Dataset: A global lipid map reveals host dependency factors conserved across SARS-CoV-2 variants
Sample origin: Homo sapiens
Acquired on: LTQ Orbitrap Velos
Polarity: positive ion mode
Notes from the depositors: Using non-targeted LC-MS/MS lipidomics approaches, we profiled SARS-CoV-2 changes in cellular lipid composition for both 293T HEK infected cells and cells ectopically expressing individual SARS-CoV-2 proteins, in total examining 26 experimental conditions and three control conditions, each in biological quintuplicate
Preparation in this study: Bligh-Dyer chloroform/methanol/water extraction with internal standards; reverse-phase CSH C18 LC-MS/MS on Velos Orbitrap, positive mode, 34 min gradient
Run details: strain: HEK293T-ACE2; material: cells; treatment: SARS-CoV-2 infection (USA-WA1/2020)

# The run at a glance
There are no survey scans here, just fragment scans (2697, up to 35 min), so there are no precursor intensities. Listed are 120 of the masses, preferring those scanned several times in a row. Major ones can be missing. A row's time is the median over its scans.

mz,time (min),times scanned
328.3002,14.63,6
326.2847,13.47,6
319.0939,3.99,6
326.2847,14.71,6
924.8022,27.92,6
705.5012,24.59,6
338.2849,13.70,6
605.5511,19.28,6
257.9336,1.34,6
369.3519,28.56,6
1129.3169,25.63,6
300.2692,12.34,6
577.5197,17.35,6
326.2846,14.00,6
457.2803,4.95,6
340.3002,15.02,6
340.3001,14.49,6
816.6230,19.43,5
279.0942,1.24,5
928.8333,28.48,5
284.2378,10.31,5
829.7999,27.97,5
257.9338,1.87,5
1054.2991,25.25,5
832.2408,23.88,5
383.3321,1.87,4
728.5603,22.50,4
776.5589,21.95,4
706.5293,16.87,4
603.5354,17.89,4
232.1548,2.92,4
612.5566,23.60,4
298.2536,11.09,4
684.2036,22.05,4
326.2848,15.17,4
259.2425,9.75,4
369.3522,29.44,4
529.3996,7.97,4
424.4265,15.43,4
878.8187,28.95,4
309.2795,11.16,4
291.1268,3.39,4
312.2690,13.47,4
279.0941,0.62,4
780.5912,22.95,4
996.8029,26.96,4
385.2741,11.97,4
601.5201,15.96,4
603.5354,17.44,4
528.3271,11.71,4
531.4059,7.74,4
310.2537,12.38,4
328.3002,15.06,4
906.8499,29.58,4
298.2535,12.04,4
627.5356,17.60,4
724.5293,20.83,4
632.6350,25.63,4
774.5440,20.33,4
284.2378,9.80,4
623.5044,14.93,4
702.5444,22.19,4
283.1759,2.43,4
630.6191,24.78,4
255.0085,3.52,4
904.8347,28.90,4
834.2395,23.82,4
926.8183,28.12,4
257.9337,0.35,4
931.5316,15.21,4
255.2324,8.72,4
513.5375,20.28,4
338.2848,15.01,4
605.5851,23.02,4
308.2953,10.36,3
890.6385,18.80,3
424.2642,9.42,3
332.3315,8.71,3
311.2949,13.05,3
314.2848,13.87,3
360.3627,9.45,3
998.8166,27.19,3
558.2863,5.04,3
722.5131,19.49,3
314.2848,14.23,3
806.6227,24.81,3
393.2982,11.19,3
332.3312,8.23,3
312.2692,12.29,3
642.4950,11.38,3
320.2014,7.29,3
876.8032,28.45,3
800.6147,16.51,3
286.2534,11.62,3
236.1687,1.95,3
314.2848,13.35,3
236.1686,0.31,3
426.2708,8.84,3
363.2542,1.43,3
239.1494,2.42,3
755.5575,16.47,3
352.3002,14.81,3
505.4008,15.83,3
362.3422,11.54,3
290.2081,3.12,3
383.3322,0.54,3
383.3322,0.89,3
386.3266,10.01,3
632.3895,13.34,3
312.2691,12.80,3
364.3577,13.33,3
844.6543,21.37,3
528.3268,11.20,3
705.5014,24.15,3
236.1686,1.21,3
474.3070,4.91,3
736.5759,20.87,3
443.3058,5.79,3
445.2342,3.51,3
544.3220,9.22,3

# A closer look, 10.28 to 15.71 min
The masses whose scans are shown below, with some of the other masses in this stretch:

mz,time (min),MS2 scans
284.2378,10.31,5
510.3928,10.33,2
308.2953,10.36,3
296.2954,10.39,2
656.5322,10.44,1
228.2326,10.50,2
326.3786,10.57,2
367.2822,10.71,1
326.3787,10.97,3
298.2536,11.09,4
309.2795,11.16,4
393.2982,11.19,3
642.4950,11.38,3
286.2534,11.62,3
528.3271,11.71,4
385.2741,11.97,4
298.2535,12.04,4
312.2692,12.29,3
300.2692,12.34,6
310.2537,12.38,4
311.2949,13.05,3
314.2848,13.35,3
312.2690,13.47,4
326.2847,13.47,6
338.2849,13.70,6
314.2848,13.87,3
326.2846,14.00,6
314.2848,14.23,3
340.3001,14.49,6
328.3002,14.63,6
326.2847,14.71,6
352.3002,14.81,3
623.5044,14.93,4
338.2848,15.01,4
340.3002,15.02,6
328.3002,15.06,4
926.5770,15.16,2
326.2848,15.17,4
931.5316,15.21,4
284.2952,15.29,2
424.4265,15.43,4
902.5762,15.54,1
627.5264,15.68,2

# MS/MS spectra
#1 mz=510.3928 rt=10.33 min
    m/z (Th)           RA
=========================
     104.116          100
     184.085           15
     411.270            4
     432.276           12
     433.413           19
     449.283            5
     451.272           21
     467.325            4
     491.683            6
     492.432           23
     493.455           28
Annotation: Best ion formula, uncertain: C26H57NO6P+. Much of the strong signal is not assigned to this ion.

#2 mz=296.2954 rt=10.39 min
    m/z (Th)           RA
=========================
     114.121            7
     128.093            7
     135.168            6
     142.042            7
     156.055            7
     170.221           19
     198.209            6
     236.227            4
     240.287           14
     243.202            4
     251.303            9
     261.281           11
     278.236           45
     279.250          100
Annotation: Best ion formula, uncertain: C19H38NO+. This scan alone may not settle the call. Much of the strong signal is not assigned to this ion.

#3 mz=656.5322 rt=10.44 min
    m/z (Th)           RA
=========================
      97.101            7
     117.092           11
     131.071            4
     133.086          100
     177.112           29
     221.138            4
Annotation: [M+NH4]+ of C34H70O10; a weak lead is CCCCCCCCCCCCCCCCOCCOCCOCCOCCOCCOCCOCCOCCOCCO or something close to it. Confidence 0.61. Likely class: Organooxygen compounds.
Peaks:
  131.071 = C6H11O3+
  117.092 = C6H13O2+
  97.101 = C7H13+

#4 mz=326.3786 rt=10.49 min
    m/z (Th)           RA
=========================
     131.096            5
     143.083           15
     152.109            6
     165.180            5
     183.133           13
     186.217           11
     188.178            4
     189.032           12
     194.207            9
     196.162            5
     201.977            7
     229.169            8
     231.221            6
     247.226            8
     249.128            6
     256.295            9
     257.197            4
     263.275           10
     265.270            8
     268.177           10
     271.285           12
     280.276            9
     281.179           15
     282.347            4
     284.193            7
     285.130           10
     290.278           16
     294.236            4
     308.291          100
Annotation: Best ion formula, uncertain: C22H48N+. Much of the strong signal is not assigned to this ion.

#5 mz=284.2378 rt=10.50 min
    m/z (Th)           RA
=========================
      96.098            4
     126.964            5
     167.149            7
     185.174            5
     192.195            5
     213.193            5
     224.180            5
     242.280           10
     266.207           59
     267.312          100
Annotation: Best ion formula, uncertain: C20H30N+. This scan alone may not settle the call. Much of the strong signal is not assigned to this ion.

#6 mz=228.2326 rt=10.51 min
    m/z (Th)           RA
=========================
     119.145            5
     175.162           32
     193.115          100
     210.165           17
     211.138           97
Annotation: Best ion formula, uncertain: C14H30NO+. This scan alone may not settle the call. Much of the strong signal is not assigned to this ion.

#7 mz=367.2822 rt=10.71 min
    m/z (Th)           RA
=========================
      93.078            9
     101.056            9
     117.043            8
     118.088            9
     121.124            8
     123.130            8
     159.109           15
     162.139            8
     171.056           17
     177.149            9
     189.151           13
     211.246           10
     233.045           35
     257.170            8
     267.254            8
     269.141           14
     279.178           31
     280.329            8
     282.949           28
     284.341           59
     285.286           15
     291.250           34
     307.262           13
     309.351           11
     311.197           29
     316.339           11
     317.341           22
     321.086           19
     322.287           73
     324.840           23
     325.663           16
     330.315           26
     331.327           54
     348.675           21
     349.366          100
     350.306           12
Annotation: Best ion formula, uncertain: C20H40NaO4+. Another ion of the same compound would help confirm this. Much of the strong signal is not assigned to this ion.

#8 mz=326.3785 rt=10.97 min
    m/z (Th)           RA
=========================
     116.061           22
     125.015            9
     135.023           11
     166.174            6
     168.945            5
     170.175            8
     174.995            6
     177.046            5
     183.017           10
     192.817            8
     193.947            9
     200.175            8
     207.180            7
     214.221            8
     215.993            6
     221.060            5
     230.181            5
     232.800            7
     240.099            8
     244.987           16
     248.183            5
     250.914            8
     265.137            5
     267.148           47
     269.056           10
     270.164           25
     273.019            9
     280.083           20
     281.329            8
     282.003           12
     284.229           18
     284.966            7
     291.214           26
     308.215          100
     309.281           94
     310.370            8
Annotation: Best ion formula, uncertain: C22H48N+. Much of the strong signal is not assigned to this ion.

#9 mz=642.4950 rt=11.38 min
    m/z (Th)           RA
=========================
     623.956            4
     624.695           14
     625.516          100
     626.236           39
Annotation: Ion formula C36H68NO8+; adduct and structure open. This scan alone may not settle the call. Much of the strong signal is not assigned to this ion.

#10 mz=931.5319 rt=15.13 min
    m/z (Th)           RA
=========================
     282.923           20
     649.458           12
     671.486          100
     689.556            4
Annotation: C49H81NaO13P+; most likely C49H81O13P as [M+Na]+. No structure assigned. Confidence 0.92. Likely class: Glycerophospholipids. This scan alone may not settle the call.
Peaks:
  689.556 = C39H77O9+
  649.458 = C36H67NaO6P+

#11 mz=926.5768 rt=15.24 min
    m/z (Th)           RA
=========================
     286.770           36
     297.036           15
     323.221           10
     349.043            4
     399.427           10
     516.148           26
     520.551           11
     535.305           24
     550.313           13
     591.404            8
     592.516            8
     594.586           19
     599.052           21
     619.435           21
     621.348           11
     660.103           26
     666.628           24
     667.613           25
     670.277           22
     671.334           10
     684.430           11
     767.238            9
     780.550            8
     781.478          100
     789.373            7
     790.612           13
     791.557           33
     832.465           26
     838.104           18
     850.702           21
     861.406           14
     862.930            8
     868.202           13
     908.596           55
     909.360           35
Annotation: Elutes with scan 10, and together they fit one molecule, C49H81O13P, as [M+Na]+ there and [M+NH4]+ here. The ion is then C49H85NO13P+.

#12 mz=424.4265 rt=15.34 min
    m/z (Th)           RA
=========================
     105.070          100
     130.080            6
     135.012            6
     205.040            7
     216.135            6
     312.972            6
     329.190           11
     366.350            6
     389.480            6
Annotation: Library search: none. Ranked ion formulas (unconfirmed): C26H54N3O+, score 0.16. Low-mass fragments fit 105.070 C8H9+.

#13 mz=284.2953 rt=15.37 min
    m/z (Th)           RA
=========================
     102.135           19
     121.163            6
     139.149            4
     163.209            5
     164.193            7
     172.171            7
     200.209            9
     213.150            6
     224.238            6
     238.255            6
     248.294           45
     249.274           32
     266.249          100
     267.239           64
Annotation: Best ion formula, uncertain: C18H38NO+. Much of the strong signal is not assigned to this ion.

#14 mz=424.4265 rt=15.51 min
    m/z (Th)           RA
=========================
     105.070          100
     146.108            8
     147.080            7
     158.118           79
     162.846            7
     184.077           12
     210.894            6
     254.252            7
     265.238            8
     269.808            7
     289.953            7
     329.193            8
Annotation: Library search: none. No confident formula. Low-mass fragments fit 158.118 C8H16NO2+, 105.070 C8H9+.

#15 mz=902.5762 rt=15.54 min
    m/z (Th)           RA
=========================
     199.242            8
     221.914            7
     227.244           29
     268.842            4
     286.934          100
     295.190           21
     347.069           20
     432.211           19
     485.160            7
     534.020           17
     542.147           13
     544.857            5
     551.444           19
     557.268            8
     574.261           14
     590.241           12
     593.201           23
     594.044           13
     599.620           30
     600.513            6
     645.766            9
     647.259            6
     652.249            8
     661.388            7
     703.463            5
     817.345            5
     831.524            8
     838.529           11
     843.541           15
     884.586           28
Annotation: Best ion formula, uncertain: C47H85NO13P+. Much of the strong signal is not assigned to this ion.

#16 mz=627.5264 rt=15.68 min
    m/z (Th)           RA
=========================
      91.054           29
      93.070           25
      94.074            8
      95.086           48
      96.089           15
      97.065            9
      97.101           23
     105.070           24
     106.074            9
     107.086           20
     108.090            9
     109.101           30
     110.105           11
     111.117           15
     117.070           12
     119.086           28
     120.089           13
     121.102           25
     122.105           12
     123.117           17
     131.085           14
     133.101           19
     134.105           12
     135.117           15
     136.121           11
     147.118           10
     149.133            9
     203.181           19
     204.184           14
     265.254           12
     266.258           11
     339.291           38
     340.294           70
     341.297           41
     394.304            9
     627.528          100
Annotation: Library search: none. No confident formula. Low-mass fragments fit 147.118 C11H15+, 135.117 C10H15+, 133.101 C10H13+, 123.117 C9H15+, 121.102 C9H13+, 119.086 C9H11+, 117.070 C9H9+, 111.117 C8H15+, 109.101 C8H13+, 107.086 C8H11+, 105.070 C8H9+, 97.101 C7H13+, 97.065 C6H9O+, 95.086 C7H11+, 93.070 C7H9+, 91.054 C7H7+. Often a marker: 91.054 (benzyl or tropylium); isomers are possible.

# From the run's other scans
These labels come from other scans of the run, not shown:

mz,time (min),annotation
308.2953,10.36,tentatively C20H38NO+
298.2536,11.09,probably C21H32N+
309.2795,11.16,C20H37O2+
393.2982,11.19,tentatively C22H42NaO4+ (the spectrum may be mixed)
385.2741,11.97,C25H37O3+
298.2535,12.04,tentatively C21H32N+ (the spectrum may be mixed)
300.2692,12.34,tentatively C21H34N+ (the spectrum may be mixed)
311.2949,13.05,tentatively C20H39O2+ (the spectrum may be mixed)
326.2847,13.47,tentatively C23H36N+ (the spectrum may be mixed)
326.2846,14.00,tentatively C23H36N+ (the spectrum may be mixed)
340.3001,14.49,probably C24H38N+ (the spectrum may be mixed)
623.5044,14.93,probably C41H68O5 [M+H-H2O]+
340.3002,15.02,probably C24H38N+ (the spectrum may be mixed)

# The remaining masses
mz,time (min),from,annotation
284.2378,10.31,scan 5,tentatively C20H30N+ (the spectrum may be mixed)
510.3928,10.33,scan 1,tentatively C26H57NO6P+ (the spectrum may be mixed)
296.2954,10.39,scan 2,tentatively C19H38NO+ (the spectrum may be mixed)
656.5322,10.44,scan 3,"tentatively CCCCCCCCCCCCCCCCOCCOCCOCCOCCOCCOCCOCCOCCOCCO or an isomer, C34H70O10 [M+NH4]+, usually a lab contaminant"
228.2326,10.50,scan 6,tentatively C14H30NO+ (the spectrum may be mixed)
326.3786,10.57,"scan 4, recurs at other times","tentatively C22H48N+ (the spectrum may be mixed) (perhaps background, or a peak's tail)"
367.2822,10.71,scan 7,tentatively C20H40NaO4+ (the spectrum may be mixed)
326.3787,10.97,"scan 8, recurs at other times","tentatively C22H48N+ (the spectrum may be mixed) (perhaps background, or a peak's tail)"
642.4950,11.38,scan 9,probably C36H68NO8+ (the spectrum may be mixed)
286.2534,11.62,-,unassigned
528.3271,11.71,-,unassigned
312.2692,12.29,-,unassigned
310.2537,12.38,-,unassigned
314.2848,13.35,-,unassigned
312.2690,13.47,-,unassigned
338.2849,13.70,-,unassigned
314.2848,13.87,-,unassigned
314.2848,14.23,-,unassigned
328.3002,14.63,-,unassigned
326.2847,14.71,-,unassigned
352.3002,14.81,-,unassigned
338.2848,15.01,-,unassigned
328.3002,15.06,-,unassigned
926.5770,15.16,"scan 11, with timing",probably [M+NH4]+ of the molecule that gives 931.5316 (C49H81O13P)
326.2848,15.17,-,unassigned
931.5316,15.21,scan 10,probably C49H81O13P [M+Na]+
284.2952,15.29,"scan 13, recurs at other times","tentatively C18H38NO+ (the spectrum may be mixed) (perhaps background, or a peak's tail)"
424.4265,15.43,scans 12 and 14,unassigned
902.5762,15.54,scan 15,tentatively C47H85NO13P+ (the spectrum may be mixed)
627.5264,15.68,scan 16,unassigned

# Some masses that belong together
- At 15.21 min, 2 masses probably come from one molecule, C49H81O13P: 931.5316 [M+Na]+ and 926.5770 [M+NH4]+.